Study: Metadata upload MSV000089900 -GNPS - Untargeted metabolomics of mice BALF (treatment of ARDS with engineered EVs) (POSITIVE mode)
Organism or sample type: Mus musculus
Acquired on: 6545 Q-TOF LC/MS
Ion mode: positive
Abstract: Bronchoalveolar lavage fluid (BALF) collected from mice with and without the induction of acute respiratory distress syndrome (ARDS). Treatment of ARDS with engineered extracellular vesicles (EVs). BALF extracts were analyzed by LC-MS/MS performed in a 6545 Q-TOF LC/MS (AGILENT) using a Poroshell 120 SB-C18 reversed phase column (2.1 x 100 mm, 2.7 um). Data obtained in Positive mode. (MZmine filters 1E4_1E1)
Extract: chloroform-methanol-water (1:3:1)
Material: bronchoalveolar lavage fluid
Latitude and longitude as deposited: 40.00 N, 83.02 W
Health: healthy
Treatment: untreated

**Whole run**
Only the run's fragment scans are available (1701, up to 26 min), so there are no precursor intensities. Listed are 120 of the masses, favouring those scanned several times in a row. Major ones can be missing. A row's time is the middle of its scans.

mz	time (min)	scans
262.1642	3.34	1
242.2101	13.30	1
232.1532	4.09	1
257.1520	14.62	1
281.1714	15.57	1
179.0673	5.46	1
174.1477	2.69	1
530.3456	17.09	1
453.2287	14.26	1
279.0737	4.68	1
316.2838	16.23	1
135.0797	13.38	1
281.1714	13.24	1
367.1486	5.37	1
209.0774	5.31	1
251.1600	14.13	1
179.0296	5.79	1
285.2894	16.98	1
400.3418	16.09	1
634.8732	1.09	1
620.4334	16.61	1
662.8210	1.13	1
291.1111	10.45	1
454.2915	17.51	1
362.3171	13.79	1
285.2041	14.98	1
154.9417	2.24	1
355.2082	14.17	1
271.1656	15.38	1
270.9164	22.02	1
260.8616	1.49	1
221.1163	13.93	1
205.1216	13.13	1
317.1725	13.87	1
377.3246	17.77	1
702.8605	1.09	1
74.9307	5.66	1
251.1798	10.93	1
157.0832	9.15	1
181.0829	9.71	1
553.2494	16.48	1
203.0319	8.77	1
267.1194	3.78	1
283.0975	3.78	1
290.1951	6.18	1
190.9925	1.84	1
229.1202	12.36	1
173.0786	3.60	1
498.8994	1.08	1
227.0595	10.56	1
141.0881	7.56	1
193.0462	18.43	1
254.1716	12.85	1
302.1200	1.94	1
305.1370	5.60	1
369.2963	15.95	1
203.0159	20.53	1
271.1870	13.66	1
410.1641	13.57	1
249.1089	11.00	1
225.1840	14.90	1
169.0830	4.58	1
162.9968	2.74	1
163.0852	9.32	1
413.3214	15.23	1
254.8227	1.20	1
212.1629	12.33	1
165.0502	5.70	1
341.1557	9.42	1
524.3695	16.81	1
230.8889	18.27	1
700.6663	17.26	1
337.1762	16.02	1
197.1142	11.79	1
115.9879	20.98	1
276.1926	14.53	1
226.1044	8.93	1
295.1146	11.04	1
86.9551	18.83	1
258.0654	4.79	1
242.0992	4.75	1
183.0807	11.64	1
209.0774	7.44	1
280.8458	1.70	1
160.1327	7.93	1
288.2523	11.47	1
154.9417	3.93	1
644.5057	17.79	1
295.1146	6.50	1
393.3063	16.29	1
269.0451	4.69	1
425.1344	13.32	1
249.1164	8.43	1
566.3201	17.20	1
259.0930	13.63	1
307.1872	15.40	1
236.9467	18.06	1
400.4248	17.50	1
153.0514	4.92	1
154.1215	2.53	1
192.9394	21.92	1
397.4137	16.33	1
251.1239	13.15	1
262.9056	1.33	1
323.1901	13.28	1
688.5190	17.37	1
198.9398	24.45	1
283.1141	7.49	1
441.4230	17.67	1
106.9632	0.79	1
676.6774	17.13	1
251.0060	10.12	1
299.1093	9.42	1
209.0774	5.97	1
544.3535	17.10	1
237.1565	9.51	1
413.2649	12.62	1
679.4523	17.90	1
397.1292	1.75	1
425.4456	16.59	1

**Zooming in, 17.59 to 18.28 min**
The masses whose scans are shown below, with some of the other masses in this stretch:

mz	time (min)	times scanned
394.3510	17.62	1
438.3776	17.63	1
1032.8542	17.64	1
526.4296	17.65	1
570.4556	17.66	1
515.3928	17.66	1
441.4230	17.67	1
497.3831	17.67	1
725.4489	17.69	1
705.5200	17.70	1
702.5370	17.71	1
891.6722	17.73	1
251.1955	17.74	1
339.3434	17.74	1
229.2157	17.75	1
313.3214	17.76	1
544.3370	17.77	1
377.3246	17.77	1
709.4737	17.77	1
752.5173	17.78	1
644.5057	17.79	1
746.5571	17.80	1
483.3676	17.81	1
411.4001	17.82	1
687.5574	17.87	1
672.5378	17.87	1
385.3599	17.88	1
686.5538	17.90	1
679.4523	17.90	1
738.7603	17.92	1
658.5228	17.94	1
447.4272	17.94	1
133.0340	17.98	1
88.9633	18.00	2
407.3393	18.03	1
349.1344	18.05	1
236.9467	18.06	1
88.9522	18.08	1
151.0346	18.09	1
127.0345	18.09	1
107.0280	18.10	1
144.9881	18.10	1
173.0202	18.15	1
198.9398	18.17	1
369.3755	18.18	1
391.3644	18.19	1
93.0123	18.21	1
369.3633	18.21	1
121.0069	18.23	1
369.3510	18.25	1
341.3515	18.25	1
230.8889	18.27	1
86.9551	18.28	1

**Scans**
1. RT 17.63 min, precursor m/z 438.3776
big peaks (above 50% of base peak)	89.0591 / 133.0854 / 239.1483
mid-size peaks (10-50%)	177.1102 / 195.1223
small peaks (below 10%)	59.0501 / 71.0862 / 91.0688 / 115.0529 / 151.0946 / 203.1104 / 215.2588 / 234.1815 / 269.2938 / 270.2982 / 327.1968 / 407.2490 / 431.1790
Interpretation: Likely formula C23H48O6 ([M+NH4]+, ion C23H52NO6+). (p = 0.88). Class: Organooxygen compounds.
Structure candidates for C23H48O6 [M+NH4]+, most likely first:
0.20 2-[2-[2-[2-(2-tridecoxyethoxy)ethoxy]ethoxy]ethoxy]ethanol, CCCCCCCCCCCCCOCCOCCOCCOCCOCCO
0.11 CCCCCCCCCCCC(C)OCCOCCOCCOCCOCCO (in silico)
0.69 none of these
Annotated peaks:
195.1223: C8H19O5+
239.1483: C10H23O6+

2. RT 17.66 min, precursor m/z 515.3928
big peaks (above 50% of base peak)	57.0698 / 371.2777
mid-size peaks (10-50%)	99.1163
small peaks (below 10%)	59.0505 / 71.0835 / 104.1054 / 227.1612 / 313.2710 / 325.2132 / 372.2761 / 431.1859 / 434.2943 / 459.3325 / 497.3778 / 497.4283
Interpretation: [M+H]+ of C29H54O7; a weak lead is CCCCC(CC)C(=O)OCC(CO)(COC(=O)C(CC)CCCC)COC(=O)C(CC)CCCC or something close to it. (p = 0.50). Class: Fatty Acyls.
Structure candidates for C29H54O7 [M+H]+, most likely first:
0.31 CCCCC(CC)C(=O)OCC(CO)(COC(=O)C(CC)CCCC)COC(=O)C(CC)CCCC
0.08 CCCC(CCC)C(=O)OCC(CO)(COC(=O)C(CCC)CCC)COC(=O)C(CCC)CCC (in silico)
0.61 none of these
Annotated peaks:
57.0698: C4H9+
99.1163: C7H15+
371.2777: C21H39O5+

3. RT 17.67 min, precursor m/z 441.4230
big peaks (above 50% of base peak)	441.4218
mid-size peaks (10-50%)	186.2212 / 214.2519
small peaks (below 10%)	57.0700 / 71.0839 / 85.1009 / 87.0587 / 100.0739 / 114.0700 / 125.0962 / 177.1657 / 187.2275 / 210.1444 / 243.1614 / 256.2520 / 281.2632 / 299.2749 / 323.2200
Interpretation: Not annotated.

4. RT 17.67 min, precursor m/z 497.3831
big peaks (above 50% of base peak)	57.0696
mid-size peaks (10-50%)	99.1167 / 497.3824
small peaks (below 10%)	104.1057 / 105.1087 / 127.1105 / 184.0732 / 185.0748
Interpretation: Elutes with scan 2, and the two masses fit one molecule, C29H54O7, as [M+H]+ there and [M+H-H2O]+ here. [M+H-H2O]+ of C29H54O7; a weak lead is CCCCC(CC)C(=O)OCC(CO)(COC(=O)C(CC)CCCC)COC(=O)C(CC)CCCC or something close to it. (p = 0.51).
Structure candidates for C29H54O7 [M+H-H2O]+, most likely first:
0.30 CCCCC(CC)C(=O)OCC(CO)(COC(=O)C(CC)CCCC)COC(=O)C(CC)CCCC
0.05 CCCC(CCC)C(=O)OCC(CO)(COC(=O)C(CCC)CCC)COC(=O)C(CCC)CCC (in silico)
0.65 none of these
Annotated peaks:
57.0696: C4H9+
99.1167: C7H15+
497.3824: precursor

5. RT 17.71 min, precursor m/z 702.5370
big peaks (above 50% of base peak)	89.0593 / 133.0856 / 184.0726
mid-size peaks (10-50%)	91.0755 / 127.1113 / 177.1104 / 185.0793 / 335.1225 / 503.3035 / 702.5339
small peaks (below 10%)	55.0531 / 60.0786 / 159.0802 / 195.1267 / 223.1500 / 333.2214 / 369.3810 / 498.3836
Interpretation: Level 4: C39H77NO7P+.
Annotated peaks:
55.0531: C4H7+
91.0755: C4H11O2+
127.1113: C8H15O+
159.0802: C11H11O+
184.0726: C5H15NO4P+
185.0793: C9H13O4+
333.2214: C24H29O+
335.1225: C14H24O7P+
702.5339: precursor

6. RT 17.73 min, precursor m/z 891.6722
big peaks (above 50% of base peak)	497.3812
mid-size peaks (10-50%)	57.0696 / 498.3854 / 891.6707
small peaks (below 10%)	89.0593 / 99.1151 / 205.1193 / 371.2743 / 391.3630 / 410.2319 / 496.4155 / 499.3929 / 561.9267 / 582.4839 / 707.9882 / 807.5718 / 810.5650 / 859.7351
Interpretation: Not annotated.

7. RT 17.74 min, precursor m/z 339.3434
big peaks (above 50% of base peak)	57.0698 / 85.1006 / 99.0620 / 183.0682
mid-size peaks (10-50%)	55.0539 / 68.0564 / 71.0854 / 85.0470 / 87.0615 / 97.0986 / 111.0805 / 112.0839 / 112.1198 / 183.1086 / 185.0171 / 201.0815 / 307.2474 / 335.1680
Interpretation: No confident match or formula.

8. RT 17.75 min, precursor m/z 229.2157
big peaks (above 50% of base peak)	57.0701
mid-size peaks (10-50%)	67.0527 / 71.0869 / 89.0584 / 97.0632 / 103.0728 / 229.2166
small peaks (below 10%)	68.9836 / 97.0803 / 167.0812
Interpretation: Likely formula C14H28O2 ([M+H]+, ion C14H29O2+). (p = 0.96).
Structure candidates for C14H28O2 [M+H]+, most likely first:
0.18 Dodecyl acetate, CCCCCCCCCCCCOC(C)=O
0.04 Methyl tridecanoate, CCCCCCCCCCCCC(=O)OC
0.03 Myristic acid, CCCCCCCCCCCCCC(=O)O
0.75 none of these
Annotated peaks:
57.0701: C4H9+
229.2166: precursor

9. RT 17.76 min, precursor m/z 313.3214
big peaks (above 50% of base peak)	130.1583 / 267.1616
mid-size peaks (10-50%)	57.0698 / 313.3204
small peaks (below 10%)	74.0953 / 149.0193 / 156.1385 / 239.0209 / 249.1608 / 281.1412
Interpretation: Likely formula C19H40N2O ([M+H]+, ion C19H41N2O+). (p = 0.94). Class: Organic carbonic acids and derivatives.
Structure candidates for C19H40N2O [M+H]+, most likely first:
0.28 1,1-dibutyl-3-decylurea, CCCCCCCCCCNC(=O)N(CCCC)CCCC
0.72 none of these
Annotated peaks:
57.0698: C4H9+
130.1583: C8H20N+
156.1385: C9H18NO+
313.3204: precursor

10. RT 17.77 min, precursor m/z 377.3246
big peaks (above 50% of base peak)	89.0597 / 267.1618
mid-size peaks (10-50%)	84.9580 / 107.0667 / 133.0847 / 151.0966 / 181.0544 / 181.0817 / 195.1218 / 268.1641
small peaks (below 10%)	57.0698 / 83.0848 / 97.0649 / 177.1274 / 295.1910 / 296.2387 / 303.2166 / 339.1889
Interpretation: Tentative composition C21H45O5+.

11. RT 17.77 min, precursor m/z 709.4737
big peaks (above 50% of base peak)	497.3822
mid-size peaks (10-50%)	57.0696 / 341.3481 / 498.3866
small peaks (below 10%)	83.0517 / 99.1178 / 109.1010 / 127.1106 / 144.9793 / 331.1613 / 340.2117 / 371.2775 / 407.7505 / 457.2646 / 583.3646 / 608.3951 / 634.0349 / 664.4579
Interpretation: Not annotated.

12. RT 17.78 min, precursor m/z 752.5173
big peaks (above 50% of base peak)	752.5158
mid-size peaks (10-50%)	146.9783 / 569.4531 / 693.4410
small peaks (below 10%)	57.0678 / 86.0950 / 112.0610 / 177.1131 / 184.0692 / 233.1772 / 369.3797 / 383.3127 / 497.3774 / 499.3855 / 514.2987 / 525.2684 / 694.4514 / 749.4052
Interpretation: Likely formula C40H76NO8P ([M+Na]+, ion C40H76NNaO8P+). (p = 0.81). Class: Glycerophospholipids.
Annotated peaks:
233.1772: C15H23NO+•
499.3855: C27H57NaO4P+
693.4410: C37H67NaO8P+
694.4514: C37H68NaO8P+•
752.5158: precursor

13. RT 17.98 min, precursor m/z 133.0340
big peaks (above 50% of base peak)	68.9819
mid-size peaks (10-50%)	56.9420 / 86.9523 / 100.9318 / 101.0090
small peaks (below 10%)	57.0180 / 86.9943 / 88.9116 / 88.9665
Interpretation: Probably not a sample metabolite as such: magnesium adduct ion, MgC3H9O4+. (p = 0.74)

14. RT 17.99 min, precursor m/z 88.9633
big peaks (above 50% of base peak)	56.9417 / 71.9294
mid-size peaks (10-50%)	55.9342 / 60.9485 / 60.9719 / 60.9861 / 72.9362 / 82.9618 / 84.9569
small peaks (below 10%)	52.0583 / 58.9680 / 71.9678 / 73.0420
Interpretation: Reads as inorganic or metal-containing ion. This scan alone may not settle the call. (p = 0.78)

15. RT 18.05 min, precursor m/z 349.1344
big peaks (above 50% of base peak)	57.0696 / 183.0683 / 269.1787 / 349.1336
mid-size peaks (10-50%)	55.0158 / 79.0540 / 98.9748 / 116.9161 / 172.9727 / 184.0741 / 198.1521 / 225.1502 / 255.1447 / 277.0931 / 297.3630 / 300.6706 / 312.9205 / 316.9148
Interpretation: Neutral losses: SO3 to 269.1787.

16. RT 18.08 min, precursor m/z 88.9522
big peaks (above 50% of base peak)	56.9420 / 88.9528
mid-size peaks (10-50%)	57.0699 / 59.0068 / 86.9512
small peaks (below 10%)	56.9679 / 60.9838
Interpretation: Reads as inorganic or metal-containing ion. (p = 0.80)

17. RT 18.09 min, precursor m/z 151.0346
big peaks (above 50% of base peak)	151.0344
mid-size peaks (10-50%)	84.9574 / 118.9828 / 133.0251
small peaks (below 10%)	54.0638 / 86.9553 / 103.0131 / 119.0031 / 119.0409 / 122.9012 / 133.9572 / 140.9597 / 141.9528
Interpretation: Tentative composition C3H7N2O5+. This scan alone may not settle the call.

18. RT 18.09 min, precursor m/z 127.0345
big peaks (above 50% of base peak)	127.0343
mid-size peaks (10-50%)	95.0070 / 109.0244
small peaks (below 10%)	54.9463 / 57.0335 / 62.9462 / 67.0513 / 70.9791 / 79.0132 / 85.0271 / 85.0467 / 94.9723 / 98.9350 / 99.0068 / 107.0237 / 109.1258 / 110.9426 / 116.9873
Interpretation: Probably not a sample metabolite as such: magnesium adduct ion, MgC3H7N2O2+. This scan alone may not settle the call. (p = 0.55)

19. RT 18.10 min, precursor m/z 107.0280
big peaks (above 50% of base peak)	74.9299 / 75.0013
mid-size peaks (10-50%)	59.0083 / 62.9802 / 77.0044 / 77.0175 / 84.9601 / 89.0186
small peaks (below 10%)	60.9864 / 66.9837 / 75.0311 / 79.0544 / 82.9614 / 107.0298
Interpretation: Neutral losses: H2O to 89.0186, CH2O to 77.0175, CH4O to 75.0013.

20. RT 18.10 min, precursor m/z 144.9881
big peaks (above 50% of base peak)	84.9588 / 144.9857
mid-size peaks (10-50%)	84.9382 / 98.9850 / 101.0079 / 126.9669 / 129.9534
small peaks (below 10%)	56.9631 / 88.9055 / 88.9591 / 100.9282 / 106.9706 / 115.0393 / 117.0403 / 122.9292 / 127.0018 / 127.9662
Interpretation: Reads as inorganic or metal-containing ion. (p = 0.65)

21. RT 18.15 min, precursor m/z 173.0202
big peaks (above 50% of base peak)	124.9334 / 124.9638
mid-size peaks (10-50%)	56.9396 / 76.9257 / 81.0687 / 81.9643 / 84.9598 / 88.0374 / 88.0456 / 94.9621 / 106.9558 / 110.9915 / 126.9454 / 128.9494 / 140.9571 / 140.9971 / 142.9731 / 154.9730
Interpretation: Tentative composition C3H10O6P+. Much of the strong signal is not assigned to this ion.

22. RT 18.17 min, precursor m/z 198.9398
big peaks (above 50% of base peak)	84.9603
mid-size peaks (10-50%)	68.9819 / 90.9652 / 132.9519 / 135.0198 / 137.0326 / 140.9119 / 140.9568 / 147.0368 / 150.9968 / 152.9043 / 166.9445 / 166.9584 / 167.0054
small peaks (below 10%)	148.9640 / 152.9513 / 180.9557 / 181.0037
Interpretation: Reads as inorganic or metal-containing ion. (p = 0.65)

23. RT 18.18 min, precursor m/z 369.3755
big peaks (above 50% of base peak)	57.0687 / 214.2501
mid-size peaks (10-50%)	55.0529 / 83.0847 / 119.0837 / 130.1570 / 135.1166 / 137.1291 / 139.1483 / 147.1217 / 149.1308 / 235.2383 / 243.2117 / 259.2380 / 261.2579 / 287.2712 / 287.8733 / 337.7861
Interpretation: No annotation.

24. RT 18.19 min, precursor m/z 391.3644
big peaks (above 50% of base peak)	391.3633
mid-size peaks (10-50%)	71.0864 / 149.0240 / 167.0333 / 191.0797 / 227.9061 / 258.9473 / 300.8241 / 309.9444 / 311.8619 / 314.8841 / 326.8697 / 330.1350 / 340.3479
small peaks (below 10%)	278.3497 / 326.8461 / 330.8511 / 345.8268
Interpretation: Tentative composition C23H48N2NaO+. Another ion of the same compound would help confirm this.

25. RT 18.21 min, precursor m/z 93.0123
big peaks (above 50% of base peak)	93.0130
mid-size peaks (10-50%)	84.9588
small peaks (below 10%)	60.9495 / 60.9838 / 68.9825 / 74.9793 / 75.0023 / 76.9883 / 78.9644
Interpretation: Reads as inorganic or metal-containing ion. This scan alone may not settle the call. (p = 0.76)

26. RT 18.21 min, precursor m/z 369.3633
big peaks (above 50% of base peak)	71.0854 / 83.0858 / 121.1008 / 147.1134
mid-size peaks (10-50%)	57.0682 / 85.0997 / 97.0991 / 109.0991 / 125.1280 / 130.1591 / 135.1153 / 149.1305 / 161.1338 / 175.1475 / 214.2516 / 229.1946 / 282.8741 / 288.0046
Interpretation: No annotation.

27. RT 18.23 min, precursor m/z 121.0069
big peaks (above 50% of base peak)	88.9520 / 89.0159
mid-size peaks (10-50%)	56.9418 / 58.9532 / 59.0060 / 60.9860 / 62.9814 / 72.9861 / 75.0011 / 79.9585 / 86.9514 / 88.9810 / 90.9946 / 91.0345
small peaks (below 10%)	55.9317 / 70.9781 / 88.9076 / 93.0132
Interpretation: Neutral losses: CH4O to 88.9810, CH2O2 to 75.0011, C2H4O2 to 60.9860.

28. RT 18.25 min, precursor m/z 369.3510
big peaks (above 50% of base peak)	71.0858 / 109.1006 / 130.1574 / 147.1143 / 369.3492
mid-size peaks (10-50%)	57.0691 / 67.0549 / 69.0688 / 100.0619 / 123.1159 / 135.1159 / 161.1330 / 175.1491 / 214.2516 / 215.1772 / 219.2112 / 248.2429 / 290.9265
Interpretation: Composition C27H45+; not identified further.

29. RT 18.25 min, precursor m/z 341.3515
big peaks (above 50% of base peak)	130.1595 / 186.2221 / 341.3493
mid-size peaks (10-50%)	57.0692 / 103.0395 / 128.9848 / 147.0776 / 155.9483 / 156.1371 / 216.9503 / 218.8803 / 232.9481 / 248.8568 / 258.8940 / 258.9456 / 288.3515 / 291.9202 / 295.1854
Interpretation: Tentative composition C21H45N2O+.

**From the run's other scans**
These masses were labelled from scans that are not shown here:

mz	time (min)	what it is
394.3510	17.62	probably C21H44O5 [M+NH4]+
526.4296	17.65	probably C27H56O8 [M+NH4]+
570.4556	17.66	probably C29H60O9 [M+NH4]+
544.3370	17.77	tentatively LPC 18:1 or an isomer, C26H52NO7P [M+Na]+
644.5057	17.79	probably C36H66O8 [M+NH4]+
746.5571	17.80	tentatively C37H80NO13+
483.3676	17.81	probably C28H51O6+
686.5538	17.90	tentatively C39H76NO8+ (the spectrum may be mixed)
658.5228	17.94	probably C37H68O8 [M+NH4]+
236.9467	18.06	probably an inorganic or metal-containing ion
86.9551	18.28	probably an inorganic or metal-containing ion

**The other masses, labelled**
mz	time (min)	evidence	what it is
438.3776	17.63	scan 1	probably C23H48O6 [M+NH4]+
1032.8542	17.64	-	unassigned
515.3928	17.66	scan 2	tentatively CCCCC(CC)C(=O)OCC(CO)(COC(=O)C(CC)CCCC)COC(=O)C(CC)CCCC or an isomer, C29H54O7 [M+H]+, usually a lab contaminant
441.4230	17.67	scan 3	unassigned
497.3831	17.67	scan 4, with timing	probably [M+H-H2O]+ of the molecule that gives 515.3928 (C29H54O7), usually a lab contaminant
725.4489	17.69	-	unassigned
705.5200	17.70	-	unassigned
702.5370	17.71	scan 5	C39H77NO7P+
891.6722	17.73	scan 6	unassigned
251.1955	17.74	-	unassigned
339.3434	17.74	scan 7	unassigned
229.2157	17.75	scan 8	probably C14H28O2 [M+H]+
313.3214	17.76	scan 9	probably C19H40N2O [M+H]+
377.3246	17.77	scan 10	tentatively C21H45O5+
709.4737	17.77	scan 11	unassigned
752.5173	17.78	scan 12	probably C40H76NO8P [M+Na]+
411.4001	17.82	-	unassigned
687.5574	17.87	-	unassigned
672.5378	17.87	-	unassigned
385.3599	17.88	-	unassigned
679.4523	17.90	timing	probably [M+K]+ of the molecule that gives 658.5228 (C37H68O8)
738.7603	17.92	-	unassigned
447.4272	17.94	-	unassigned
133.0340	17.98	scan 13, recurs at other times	probably a magnesium adduct ion (perhaps background, or a peak's tail)
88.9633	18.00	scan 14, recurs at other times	probably an inorganic or metal-containing ion (perhaps background, or a peak's tail)
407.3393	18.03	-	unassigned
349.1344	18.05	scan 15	unassigned
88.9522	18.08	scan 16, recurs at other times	probably an inorganic or metal-containing ion (perhaps background, or a peak's tail)
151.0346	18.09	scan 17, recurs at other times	tentatively C3H7N2O5+ (perhaps background, or a peak's tail)
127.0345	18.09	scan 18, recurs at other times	probably a magnesium adduct ion (perhaps background, or a peak's tail)
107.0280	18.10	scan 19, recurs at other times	unassigned (perhaps background, or a peak's tail)
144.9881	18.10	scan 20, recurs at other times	probably an inorganic or metal-containing ion (perhaps background, or a peak's tail)
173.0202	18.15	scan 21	tentatively C3H10O6P+ (the spectrum may be mixed)
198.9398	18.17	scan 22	probably an inorganic or metal-containing ion
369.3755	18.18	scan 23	unassigned
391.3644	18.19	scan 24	tentatively C23H48N2NaO+
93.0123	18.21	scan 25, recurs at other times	probably an inorganic or metal-containing ion (perhaps background, or a peak's tail)
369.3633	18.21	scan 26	unassigned
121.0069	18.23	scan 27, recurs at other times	unassigned (perhaps background, or a peak's tail)
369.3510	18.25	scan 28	probably C27H45+
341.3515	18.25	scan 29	tentatively C21H45N2O+
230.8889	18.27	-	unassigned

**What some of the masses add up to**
- At 17.66 min, 2 masses probably come from one molecule, tentatively CCCCC(CC)C(=O)OCC(CO)(COC(=O)C(CC)CCCC)COC(=O)C(CC)CCCC or an isomer (C29H54O7), usually a lab contaminant: 515.3928 [M+H]+ and 497.3831 [M+H-H2O]+.
- At 17.94 min, 2 masses probably come from one molecule, C37H68O8: 658.5228 [M+NH4]+ and 679.4523 [M+K]+.